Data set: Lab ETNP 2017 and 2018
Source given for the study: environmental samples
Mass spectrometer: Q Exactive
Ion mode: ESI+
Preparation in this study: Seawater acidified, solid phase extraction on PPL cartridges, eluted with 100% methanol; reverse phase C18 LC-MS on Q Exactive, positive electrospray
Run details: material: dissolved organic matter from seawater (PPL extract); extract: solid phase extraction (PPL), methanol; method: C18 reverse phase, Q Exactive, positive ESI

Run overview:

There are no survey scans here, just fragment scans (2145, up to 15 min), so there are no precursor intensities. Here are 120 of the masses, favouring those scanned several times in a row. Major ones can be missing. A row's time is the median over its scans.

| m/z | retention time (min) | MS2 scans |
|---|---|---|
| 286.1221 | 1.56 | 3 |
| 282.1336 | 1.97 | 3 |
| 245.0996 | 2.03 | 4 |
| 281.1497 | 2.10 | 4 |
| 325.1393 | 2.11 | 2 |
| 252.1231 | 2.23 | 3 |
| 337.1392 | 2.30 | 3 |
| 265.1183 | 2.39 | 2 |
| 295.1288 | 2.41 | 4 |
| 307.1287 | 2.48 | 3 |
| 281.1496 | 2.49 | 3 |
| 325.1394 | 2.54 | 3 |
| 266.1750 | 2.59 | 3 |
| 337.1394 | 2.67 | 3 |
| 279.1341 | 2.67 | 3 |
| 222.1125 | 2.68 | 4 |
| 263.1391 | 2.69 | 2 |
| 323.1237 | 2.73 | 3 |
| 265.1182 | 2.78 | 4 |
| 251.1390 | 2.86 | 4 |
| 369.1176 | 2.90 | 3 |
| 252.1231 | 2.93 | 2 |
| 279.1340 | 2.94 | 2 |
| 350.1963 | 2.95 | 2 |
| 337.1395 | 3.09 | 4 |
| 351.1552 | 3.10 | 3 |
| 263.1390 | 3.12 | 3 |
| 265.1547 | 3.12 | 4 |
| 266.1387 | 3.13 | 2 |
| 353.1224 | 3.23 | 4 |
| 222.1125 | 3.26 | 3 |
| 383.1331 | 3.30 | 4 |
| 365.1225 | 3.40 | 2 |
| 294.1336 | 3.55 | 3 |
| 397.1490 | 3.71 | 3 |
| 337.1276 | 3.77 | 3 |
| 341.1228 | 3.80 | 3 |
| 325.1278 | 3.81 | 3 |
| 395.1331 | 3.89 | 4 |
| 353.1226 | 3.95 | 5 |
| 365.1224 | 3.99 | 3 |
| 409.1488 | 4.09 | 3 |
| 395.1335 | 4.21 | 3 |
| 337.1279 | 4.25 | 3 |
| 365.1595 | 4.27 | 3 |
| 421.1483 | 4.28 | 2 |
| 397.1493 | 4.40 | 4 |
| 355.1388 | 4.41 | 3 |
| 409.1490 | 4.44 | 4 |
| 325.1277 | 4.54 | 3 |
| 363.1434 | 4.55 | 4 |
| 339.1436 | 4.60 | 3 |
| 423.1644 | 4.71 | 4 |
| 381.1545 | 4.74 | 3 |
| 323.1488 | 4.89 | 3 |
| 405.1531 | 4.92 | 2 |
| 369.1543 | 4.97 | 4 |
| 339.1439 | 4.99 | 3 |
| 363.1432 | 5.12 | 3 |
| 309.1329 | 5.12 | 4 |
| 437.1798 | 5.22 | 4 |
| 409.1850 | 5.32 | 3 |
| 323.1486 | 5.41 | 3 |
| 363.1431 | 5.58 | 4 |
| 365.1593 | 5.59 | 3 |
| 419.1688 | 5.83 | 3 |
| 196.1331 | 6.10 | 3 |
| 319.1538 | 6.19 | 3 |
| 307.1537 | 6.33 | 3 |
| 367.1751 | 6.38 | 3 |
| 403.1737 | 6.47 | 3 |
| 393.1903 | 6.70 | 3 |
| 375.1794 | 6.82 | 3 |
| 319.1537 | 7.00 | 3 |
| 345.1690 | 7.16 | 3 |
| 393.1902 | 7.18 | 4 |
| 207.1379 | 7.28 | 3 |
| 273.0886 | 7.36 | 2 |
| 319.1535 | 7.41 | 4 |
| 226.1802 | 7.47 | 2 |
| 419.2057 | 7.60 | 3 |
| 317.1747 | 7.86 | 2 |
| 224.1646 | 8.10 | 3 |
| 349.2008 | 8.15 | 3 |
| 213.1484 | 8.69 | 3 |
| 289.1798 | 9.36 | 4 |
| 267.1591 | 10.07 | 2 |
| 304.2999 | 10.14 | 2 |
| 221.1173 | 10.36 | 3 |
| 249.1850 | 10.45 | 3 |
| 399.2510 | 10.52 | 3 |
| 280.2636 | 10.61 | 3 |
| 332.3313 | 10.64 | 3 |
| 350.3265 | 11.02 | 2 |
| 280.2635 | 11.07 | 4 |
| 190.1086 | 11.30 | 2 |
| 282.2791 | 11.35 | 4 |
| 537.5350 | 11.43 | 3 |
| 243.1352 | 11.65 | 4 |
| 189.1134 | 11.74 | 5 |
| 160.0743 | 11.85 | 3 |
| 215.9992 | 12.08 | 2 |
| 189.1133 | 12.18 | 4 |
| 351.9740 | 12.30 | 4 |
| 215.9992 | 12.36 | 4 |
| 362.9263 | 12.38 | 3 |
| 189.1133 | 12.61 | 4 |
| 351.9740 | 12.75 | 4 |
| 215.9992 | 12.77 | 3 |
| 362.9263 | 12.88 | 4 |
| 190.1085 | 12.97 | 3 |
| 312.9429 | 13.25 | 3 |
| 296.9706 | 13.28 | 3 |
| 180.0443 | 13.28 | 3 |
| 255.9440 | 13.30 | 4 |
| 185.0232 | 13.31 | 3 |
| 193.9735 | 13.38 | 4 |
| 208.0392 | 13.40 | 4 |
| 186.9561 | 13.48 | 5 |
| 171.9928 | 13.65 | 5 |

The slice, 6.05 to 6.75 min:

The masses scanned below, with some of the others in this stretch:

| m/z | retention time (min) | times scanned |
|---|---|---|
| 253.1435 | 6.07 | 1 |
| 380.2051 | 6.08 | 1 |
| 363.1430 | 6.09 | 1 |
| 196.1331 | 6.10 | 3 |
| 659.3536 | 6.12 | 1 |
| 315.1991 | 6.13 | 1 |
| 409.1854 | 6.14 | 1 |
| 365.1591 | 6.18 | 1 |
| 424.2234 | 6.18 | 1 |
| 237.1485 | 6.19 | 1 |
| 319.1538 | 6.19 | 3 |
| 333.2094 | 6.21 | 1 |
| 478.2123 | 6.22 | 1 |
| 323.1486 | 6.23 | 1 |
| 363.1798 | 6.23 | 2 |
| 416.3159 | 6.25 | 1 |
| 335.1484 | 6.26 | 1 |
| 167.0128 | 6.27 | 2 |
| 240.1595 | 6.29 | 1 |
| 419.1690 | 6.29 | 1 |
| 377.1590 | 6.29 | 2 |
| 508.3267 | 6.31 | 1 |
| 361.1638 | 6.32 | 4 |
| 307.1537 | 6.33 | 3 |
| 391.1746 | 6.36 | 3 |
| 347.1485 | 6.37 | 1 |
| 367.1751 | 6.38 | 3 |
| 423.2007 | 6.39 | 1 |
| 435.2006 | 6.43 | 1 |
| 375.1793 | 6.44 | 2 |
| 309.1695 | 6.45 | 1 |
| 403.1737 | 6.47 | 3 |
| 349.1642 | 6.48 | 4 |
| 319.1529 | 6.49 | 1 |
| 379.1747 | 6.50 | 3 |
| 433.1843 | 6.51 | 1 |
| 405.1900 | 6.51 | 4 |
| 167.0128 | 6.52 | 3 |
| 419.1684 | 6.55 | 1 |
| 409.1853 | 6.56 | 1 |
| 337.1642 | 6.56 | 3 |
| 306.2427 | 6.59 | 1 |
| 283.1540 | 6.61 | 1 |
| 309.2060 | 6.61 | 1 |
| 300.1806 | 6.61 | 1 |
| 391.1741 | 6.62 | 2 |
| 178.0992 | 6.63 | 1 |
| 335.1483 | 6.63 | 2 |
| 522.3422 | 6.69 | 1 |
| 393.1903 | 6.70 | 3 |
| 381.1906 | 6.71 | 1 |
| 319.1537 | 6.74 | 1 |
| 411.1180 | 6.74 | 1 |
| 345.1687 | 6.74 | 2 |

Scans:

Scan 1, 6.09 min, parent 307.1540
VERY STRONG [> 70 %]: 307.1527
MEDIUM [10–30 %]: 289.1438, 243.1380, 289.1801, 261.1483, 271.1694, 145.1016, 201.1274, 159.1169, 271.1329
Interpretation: Ion C17H23O5+, likely [M+H]+ of C17H22O5; structure open. Estimated probability 0.78.
Peak assignments:
307.1527 = C17H23O5+ precursor
289.1438 = C17H21O4+ (loss of H2O)
271.1329 = C17H19O3+ (loss of 2 H2O)
261.1483 = C16H21O3+ (loss of CH2O2)
243.1380 = C16H19O2+ (loss of CH2O2 + H2O)
201.1274 = C14H17O+
159.1169 = C12H15+

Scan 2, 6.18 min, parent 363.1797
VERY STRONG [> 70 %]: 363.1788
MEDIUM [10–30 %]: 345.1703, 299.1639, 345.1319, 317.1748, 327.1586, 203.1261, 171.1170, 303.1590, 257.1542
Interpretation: Ion C20H27O6+, likely [M+H]+ of C20H26O6; structure open. Estimated probability 0.90.
Peak assignments:
363.1788 = C20H27O6+ precursor
345.1703 = C20H25O5+ (loss of H2O)
327.1586 = C20H23O4+ (loss of 2 H2O)
317.1748 = C19H25O4+ (loss of CH2O2)
303.1590 = C18H23O4+ (loss of C2H4O2)
299.1639 = C19H23O3+ (loss of CH2O2 + H2O)
257.1542 = C17H21O2+
171.1170 = C13H15+

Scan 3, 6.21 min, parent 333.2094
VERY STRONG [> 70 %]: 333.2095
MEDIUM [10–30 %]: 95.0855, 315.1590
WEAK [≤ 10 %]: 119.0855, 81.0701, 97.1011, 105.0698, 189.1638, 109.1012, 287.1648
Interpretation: Fragments with one fitting formula: 119.0855 C9H11+, 109.1012 C8H13+, 105.0698 C8H9+, 97.1011 C7H13+, 95.0855 C7H11+, 81.0701 C6H9+.

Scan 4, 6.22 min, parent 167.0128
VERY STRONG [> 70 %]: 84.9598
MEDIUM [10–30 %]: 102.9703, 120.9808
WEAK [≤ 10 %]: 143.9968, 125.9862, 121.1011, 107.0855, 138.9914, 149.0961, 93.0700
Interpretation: Likely inorganic or metal-containing ion. Estimated probability 0.80.

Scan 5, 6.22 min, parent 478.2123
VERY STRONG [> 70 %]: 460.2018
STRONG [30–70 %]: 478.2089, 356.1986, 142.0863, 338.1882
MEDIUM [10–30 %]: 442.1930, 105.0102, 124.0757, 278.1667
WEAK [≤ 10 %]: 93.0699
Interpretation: Precursor loses H2O to 460.2018. Fragments with one fitting formula: 142.0863 C7H12NO2+, 124.0757 C7H10NO+, 93.0699 C7H9+.

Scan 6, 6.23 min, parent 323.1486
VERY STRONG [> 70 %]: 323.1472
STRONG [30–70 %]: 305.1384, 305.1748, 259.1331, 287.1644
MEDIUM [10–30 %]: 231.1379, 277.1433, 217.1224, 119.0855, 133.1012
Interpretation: Ion C17H23O6+, likely [M+H]+ of C17H22O6; structure open. Estimated probability 0.89.
Peak assignments:
323.1472 = C17H23O6+ precursor
305.1384 = C17H21O5+ (loss of H2O)
277.1433 = C16H21O4+ (loss of CH2O2)
259.1331 = C16H19O3+ (loss of CH2O2 + H2O)
231.1379 = C15H19O2+ (loss of C2H4O4)
217.1224 = C14H17O2+
119.0855 = C9H11+

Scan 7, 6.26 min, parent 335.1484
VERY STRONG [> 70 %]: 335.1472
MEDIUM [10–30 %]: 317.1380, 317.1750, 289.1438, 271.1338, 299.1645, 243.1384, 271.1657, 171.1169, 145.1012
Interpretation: Ion C18H23O6+, likely [M+H]+ of C18H22O6; structure open. Estimated probability 0.73.
Peak assignments:
335.1472 = C18H23O6+ precursor
317.1380 = C18H21O5+ (loss of H2O)
289.1438 = C17H21O4+ (loss of CH2O2)
271.1338 = C17H19O3+ (loss of CH2O2 + H2O)
243.1384 = C16H19O2+ (loss of C2H4O4)
171.1169 = C13H15+

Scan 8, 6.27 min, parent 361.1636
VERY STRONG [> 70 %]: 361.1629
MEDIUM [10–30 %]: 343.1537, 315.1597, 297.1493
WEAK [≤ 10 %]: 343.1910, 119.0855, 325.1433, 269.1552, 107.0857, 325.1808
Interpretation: Best ion formula, uncertain: C18H26NaO6+. Estimated probability 0.73.
Peak assignments:
361.1629 = C18H26NaO6+ precursor
119.0855 = C9H11+
107.0857 = C8H11+

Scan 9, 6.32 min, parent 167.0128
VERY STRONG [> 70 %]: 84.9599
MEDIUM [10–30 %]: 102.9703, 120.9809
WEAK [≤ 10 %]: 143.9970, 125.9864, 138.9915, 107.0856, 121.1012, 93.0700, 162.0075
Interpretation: Likely inorganic or metal-containing ion. Estimated probability 0.80.

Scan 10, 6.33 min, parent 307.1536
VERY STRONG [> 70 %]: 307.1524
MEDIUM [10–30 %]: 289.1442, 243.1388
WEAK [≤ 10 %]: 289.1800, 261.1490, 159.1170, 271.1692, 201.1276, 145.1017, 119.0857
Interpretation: Ion C17H23O5+, likely [M+H]+ of C17H22O5; structure open. Estimated probability 0.79.
Peak assignments:
307.1524 = C17H23O5+ precursor
289.1442 = C17H21O4+ (loss of H2O)
261.1490 = C16H21O3+ (loss of CH2O2)
243.1388 = C16H19O2+ (loss of CH2O2 + H2O)
201.1276 = C14H17O+
159.1170 = C12H15+
119.0857 = C9H11+

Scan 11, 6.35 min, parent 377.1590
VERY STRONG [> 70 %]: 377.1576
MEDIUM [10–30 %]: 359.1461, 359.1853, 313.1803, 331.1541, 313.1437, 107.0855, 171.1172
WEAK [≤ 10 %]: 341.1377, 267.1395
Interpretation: Ion C20H25O7+, likely [M+H]+ of C20H24O7; structure open. Estimated probability 0.74.
Peak assignments:
377.1576 = C20H25O7+ precursor
341.1377 = C20H21O5+ (loss of 2 H2O)
331.1541 = C19H23O5+ (loss of CH2O2)
313.1437 = C19H21O4+ (loss of CH2O2 + H2O)
171.1172 = C13H15+
107.0855 = C8H11+

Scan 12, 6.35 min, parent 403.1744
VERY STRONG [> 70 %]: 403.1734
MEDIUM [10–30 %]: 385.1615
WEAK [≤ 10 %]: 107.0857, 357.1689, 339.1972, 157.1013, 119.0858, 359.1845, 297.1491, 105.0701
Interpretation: Ion formula C22H27O7+; adduct and structure open. This scan alone may not settle the call. Estimated probability 0.96.
Ranked candidates for C22H26O7 [M+H]+:
C=CCOC(=O)C1C2C3(C)C(=O)OC2(C(O)C2OC23)C2CCC3(O)CC12CC3=C (0.06)
CC(C)C12OC1C1OC13C1(C)CCC4=C(COC4=O)C1CC(C)C31OC(=O)OC21 (0.03)
C=C1C(=O)C23C(=O)C(O)C4C(C)(C)C5OCC4(C(=O)C5=COC)C2CCC1C3O (0.03)
other (0.88)
Peak assignments:
403.1734 = C22H27O7+ precursor
359.1845 = C21H27O5+ (loss of CO2)
357.1689 = C21H25O5+ (loss of CH2O2)
297.1491 = C19H21O3+
157.1013 = C12H13+
119.0858 = C9H11+
107.0857 = C8H11+
105.0701 = C8H9+

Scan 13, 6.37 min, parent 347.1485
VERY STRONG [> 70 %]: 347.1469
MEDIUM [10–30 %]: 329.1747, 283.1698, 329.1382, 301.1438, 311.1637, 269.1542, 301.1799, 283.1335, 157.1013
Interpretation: Precursor loses H2O to 329.1382, CH2O2 to 301.1438, CH2O2 + H2O to 283.1335. Fragments with one fitting formula: 157.1013 C12H13+.

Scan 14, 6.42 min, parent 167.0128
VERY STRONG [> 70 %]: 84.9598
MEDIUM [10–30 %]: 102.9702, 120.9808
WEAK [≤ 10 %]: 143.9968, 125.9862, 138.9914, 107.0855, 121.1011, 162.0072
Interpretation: Likely inorganic or metal-containing ion. Estimated probability 0.80.

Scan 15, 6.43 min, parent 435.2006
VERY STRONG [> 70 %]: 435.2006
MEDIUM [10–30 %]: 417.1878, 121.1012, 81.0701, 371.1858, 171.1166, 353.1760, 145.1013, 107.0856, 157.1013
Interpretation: Ion formula C23H31O8+; adduct and structure open. This scan alone may not settle the call. Estimated probability 0.92.
Peak assignments:
435.2006 = C23H31O8+ precursor
371.1858 = C22H27O5+ (loss of CH2O2 + H2O)
353.1760 = C22H25O4+
171.1166 = C13H15+
157.1013 = C12H13+
121.1012 = C9H13+
107.0856 = C8H11+
81.0701 = C6H9+

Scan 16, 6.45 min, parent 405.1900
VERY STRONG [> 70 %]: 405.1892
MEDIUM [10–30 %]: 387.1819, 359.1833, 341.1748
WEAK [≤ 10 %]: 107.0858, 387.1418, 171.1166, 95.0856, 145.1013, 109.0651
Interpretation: Ion C22H29O7+, likely [M+H]+ of C22H28O7; structure open. Estimated probability 0.86.
Peak assignments:
405.1892 = C22H29O7+ precursor
341.1748 = C21H25O4+ (loss of CH2O2 + H2O)
171.1166 = C13H15+
109.0651 = C7H9O+
107.0858 = C8H11+
95.0856 = C7H11+

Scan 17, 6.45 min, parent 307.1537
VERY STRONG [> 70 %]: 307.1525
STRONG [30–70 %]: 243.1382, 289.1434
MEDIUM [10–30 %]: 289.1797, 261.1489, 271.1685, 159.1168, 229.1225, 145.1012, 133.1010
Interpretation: Ion C17H23O5+, likely [M+H]+ of C17H22O5; structure open. Estimated probability 0.79.
Peak assignments:
307.1525 = C17H23O5+ precursor
289.1434 = C17H21O4+ (loss of H2O)
261.1489 = C16H21O3+ (loss of CH2O2)
243.1382 = C16H19O2+ (loss of CH2O2 + H2O)
229.1225 = C15H17O2+ (loss of C2H6O3)
159.1168 = C12H15+

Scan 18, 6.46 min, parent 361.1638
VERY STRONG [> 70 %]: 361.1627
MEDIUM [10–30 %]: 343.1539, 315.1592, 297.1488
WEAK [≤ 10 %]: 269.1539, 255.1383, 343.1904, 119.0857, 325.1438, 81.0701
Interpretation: Ion C20H25O6+, likely [M+H]+ of C20H24O6; structure open. Estimated probability 0.85.
Peak assignments:
361.1627 = C20H25O6+ precursor
343.1539 = C20H23O5+ (loss of H2O)
325.1438 = C20H21O4+ (loss of 2 H2O)
315.1592 = C19H23O4+ (loss of CH2O2)
297.1488 = C19H21O3+ (loss of CH2O2 + H2O)
269.1539 = C18H21O2+ (loss of C2H4O4)
255.1383 = C17H19O2+
119.0857 = C9H11+
81.0701 = C6H9+

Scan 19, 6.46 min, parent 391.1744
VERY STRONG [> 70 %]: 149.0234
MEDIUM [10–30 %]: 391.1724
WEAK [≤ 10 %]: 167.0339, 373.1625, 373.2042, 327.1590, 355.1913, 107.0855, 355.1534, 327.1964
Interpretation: Ion C21H27O7+, likely [M+H]+ of C21H26O7; structure open. Estimated probability 0.82.
Peak assignments:
391.1724 = C21H27O7+ precursor
327.1590 = C20H23O4+ (loss of CH2O2 + H2O)
167.0339 = C8H7O4+
149.0234 = C8H5O3+

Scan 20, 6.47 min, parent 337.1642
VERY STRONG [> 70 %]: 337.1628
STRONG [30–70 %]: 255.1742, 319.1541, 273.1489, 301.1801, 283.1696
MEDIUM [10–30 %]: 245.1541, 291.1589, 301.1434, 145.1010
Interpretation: Ion C18H25O6+, likely [M+H]+ of C18H24O6; structure open. Estimated probability 0.72.
Ranked candidates for C18H24O6 [M+H]+:
Dihydrotetrodecamycin, CC1OC(=O)C2=C1OC1C(O)C3(O)CCCCC3C(C)(C2=O)C1C (0.19)
CCCC1C2=C(CCC3=C(CC1CC)C(=O)OC3O)C(O)OC2=O (0.05)
CC(O)C1OC(=O)CC2C3(C)CCCC4(C)C(=O)OC(C43)C3OC132 (in silico) (0.05)
other (0.71)
Peak assignments:
337.1628 = C18H25O6+ precursor
319.1541 = C18H23O5+ (loss of H2O)
301.1434 = C18H21O4+ (loss of 2 H2O)
291.1589 = C17H23O4+ (loss of CH2O2)
273.1489 = C17H21O3+ (loss of CH2O2 + H2O)
245.1541 = C16H21O2+ (loss of C2H4O4)

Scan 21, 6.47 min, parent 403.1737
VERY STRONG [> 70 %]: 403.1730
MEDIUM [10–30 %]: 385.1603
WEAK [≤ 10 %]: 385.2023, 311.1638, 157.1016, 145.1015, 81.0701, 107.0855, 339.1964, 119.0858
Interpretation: Best ion formula, uncertain: C22H27O7+. This scan alone may not settle the call. Estimated probability 0.86.
Peak assignments:
403.1730 = C22H27O7+ precursor
311.1638 = C20H23O3+ (loss of C2H4O4)
157.1016 = C12H13+
119.0858 = C9H11+
107.0855 = C8H11+
81.0701 = C6H9+

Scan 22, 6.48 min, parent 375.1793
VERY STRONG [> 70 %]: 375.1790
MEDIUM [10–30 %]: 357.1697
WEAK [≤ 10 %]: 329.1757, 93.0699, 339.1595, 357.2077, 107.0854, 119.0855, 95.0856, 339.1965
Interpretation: Ion formula C21H27O6+; adduct and structure open. This scan alone may not settle the call. Estimated probability 0.96.
Peak assignments:
375.1790 = C21H27O6+ precursor
357.1697 = C21H25O5+ (loss of H2O)
339.1595 = C21H23O4+ (loss of 2 H2O)
329.1757 = C20H25O4+ (loss of CH2O2)
119.0855 = C9H11+
107.0854 = C8H11+
95.0856 = C7H11+
93.0699 = C7H9+

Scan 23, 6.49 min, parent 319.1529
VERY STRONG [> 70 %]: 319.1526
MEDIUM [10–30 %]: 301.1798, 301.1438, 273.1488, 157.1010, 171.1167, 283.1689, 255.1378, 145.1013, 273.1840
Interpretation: Ion formula C18H23O5+; adduct and structure open. Estimated probability 1.00.
Peak assignments:
319.1526 = C18H23O5+ precursor
301.1438 = C18H21O4+ (loss of H2O)
273.1488 = C17H21O3+ (loss of CH2O2)
255.1378 = C17H19O2+ (loss of CH2O2 + H2O)
171.1167 = C13H15+
157.1010 = C12H13+

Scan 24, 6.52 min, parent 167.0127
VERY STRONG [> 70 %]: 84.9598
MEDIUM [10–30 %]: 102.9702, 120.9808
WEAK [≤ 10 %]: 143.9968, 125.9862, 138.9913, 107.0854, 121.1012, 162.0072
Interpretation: Likely inorganic or metal-containing ion. Estimated probability 0.80.

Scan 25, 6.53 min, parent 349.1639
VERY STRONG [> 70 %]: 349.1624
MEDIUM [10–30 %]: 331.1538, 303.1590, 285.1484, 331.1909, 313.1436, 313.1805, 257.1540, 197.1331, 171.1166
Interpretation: Ranked ion formulas (unconfirmed): C19H25O6+, score 0.88. Top candidate: [M+H]+ of C19H24O6. Under C19H25O6+: fragment formulas: 331.1538 C19H23O5+, 313.1436 C19H21O4+, 303.1590 C18H23O4+, 285.1484 C18H21O3+, 257.1540 C17H21O2+, 197.1331 C15H17+, 171.1166 C13H15+. Precursor loses H2O to 331.1538, 2 H2O to 313.1436, CH2O2 to 303.1590, CH2O2 + H2O to 285.1484.

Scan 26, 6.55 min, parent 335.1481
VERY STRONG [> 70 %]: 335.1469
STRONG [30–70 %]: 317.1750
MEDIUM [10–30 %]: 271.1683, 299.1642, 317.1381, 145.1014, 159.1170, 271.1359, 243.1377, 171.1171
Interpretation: Precursor loses H2O to 317.1381, C6H8O6 to 159.1170. Fragments with one fitting formula: 171.1171 C13H15+, 159.1170 C12H15+.

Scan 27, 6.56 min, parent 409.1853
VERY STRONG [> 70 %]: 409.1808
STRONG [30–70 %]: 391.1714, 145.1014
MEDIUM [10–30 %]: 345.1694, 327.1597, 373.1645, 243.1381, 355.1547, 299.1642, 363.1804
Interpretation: Best ion formula, uncertain: C21H29O8+. Estimated probability 0.84.
Peak assignments:
373.1645 = C21H25O6+ (loss of 2 H2O)
363.1804 = C20H27O6+ (loss of CH2O2)
355.1547 = C21H23O5+ (loss of 3 H2O)
345.1694 = C20H25O5+ (loss of CH2O2 + H2O)
327.1597 = C20H23O4+
299.1642 = C19H23O3+
243.1381 = C16H19O2+

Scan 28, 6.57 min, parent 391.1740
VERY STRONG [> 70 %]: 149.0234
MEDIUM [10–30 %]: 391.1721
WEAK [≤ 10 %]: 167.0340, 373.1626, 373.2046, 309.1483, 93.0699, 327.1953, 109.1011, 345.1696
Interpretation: Ion C21H27O7+, likely [M+H]+ of C21H26O7; structure open. Estimated probability 0.81.
Peak assignments:
391.1721 = C21H27O7+ precursor
167.0340 = C8H7O4+
149.0234 = C8H5O3+

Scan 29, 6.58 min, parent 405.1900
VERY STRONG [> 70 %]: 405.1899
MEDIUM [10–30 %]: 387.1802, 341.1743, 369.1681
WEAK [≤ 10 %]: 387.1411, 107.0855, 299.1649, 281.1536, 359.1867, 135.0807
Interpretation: Ion C22H29O7+, likely [M+H]+ of C22H28O7; structure open. Estimated probability 0.85.
Peak assignments:
405.1899 = C22H29O7+ precursor
387.1802 = C22H27O6+ (loss of H2O)
341.1743 = C21H25O4+ (loss of CH2O2 + H2O)
299.1649 = C19H23O3+
281.1536 = C19H21O2+
135.0807 = C9H11O+
107.0855 = C8H11+

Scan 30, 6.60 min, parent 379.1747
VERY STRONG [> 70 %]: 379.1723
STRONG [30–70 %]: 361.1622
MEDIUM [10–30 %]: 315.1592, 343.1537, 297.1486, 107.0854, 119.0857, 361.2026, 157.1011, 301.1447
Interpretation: Precursor loses 2 H2O to 343.1537, CH2O2 + H2O to 315.1592. Fragments with one fitting formula: 157.1011 C12H13+, 119.0857 C9H11+, 107.0854 C8H11+.

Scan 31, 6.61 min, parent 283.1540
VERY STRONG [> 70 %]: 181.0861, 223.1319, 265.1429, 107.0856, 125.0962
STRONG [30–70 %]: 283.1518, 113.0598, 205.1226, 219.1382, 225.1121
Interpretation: Precursor loses H2O to 265.1429, C2H4O2 to 223.1319, CH2O2 + H2O to 219.1382. Fragments with one fitting formula: 125.0962 C8H13O+, 113.0598 C6H9O2+, 107.0856 C8H11+.

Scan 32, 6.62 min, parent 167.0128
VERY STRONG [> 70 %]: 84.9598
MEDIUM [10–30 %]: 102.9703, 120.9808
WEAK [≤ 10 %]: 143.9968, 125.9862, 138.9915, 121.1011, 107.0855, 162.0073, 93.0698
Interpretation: Likely inorganic or metal-containing ion. Estimated probability 0.80.

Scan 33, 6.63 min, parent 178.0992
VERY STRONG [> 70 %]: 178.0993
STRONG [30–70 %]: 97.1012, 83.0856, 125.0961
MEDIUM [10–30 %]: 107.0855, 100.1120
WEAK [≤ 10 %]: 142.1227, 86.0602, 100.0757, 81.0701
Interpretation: Tentatively 8-chlorooctanamide, NC(=O)CCCCCCCCl (C8H16ClNO, [M+H]+). Estimated probability 0.64.
Ranked candidates for C8H16ClNO [M+H]+:
8-chlorooctanamide, NC(=O)CCCCCCCCl (0.64)
other (0.36)
Peak assignments:
178.0993 = C8H17ClNO+ precursor
142.1227 = C8H16NO+ (loss of HCl)
100.1120 = C6H14N+ (loss of C2H3ClO)
100.0757 = C5H10NO+ (loss of C3H7Cl)
97.1012 = C7H13+ (loss of CH4ClNO)
86.0602 = C4H8NO+ (loss of C4H9Cl)
83.0856 = C6H11+ (loss of C2H6ClNO)
81.0701 = C6H9+

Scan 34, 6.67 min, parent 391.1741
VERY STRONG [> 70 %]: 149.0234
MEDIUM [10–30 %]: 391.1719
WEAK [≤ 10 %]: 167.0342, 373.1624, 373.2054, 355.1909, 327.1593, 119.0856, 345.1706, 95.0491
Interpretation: Tentatively Salvinorin B, COC(=O)C1CC(O)C(=O)C2C1(C)CCC1C(=O)OC(c3ccoc3)CC12C (C21H26O7, [M+H]+). This scan alone may not settle the call. Estimated probability 0.54.
Ranked candidates for C21H26O7 [M+H]+:
Salvinorin B, COC(=O)C1CC(O)C(=O)C2C1(C)CCC1C(=O)OC(c3ccoc3)CC12C (0.54)
C=C1CC23CC1(O)CCC2C12C=COC(O1)C(C)(C(=O)OC)C2C3C(=O)OC (0.07)
other (0.39)
Peak assignments:
391.1719 = C21H27O7+ precursor
167.0342 = C8H7O4+
149.0234 = C8H5O3+

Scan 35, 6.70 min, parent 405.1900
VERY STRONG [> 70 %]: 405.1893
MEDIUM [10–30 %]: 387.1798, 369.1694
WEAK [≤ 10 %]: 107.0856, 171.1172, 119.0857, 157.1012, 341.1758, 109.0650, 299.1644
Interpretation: Ion C22H29O7+, likely [M+H]+ of C22H28O7; structure open. Estimated probability 0.87.
Peak assignments:
405.1893 = C22H29O7+ precursor
387.1798 = C22H27O6+ (loss of H2O)
369.1694 = C22H25O5+ (loss of 2 H2O)
341.1758 = C21H25O4+ (loss of CH2O2 + H2O)
299.1644 = C19H23O3+
171.1172 = C13H15+
157.1012 = C12H13+
119.0857 = C9H11+
109.0650 = C7H9O+
107.0856 = C8H11+

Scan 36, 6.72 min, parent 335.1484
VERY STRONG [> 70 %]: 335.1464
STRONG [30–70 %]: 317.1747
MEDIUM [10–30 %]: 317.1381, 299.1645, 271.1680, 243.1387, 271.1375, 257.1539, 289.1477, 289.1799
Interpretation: Precursor loses H2O to 317.1381.

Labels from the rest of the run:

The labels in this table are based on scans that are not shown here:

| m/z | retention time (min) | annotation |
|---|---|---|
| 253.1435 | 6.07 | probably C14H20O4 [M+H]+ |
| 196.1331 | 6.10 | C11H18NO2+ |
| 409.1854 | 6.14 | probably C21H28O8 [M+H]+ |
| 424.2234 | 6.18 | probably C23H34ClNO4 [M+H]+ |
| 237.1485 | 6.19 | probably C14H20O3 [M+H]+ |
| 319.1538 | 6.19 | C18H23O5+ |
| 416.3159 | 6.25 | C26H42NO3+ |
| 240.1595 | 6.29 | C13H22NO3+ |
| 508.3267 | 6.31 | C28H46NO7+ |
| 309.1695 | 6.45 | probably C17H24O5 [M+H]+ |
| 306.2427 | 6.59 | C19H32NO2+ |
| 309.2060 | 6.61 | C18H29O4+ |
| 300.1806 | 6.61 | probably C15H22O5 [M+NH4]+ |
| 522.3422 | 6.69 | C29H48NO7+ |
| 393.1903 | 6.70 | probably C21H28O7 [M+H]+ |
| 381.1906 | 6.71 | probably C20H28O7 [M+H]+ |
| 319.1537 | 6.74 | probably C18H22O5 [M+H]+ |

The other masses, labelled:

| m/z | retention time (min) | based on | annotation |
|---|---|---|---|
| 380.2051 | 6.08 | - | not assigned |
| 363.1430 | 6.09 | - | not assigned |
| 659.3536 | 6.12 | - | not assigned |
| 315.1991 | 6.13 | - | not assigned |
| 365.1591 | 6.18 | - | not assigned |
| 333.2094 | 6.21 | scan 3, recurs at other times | not assigned (perhaps background, or a peak's tail) |
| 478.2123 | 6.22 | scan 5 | not assigned |
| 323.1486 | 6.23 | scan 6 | probably C17H22O6 [M+H]+ |
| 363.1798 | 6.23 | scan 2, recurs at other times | probably C20H26O6 [M+H]+ (perhaps background, or a peak's tail) |
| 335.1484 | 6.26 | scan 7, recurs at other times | probably C18H22O6 [M+H]+ (perhaps background, or a peak's tail) |
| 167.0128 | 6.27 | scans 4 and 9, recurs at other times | probably an inorganic or metal-containing ion (perhaps background, or a peak's tail) |
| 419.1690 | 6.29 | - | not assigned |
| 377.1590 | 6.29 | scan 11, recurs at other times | probably C20H24O7 [M+H]+ (perhaps background, or a peak's tail) |
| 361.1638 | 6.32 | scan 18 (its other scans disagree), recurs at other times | probably C20H24O6 [M+H]+ (perhaps background, or a peak's tail) |
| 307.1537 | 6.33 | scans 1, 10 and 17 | probably C17H22O5 [M+H]+ |
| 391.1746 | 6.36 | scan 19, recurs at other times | probably C21H26O7 [M+H]+ (perhaps background, or a peak's tail) |
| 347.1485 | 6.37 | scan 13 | not assigned |
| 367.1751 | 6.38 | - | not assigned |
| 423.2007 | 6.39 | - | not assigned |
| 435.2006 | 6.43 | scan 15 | probably C23H31O8+ |
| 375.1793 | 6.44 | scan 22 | probably C21H27O6+ |
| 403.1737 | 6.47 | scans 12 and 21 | probably C22H27O7+ |
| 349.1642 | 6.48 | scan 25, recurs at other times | not assigned (perhaps background, or a peak's tail) |
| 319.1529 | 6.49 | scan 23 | C18H23O5+ |
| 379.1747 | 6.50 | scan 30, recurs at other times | not assigned (perhaps background, or a peak's tail) |
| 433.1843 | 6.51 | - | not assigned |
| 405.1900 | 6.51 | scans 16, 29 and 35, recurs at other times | probably C22H28O7 [M+H]+ (perhaps background, or a peak's tail) |
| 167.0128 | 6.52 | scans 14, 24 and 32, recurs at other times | probably an inorganic or metal-containing ion (perhaps background, or a peak's tail) |
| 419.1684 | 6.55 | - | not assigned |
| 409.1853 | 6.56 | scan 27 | tentatively C21H29O8+ |
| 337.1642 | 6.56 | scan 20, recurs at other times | probably C18H24O6 [M+H]+ (perhaps background, or a peak's tail) |
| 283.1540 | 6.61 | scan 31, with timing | probably [M+H]+ of the molecule that gives 300.1806 (C15H22O5) |
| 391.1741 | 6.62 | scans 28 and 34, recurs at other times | tentatively Salvinorin B, C21H26O7 [M+H]+ (perhaps background, or a peak's tail) |
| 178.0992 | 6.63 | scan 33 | tentatively 8-chlorooctanamide, C8H16ClNO [M+H]+ |
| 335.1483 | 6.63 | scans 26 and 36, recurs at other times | not assigned (perhaps background, or a peak's tail) |
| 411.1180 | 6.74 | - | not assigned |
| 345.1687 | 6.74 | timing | probably [M+H-2H2O]+ of the molecule that gives 381.1906 (C20H28O7) |

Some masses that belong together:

- At 6.61 min, 2 masses probably come from one molecule, C15H22O5: 300.1806 [M+NH4]+ and 283.1540 [M+H]+.
- At 6.71 min, 2 masses probably come from one molecule, C20H28O7: 381.1906 [M+H]+ and 345.1687 [M+H-2H2O]+.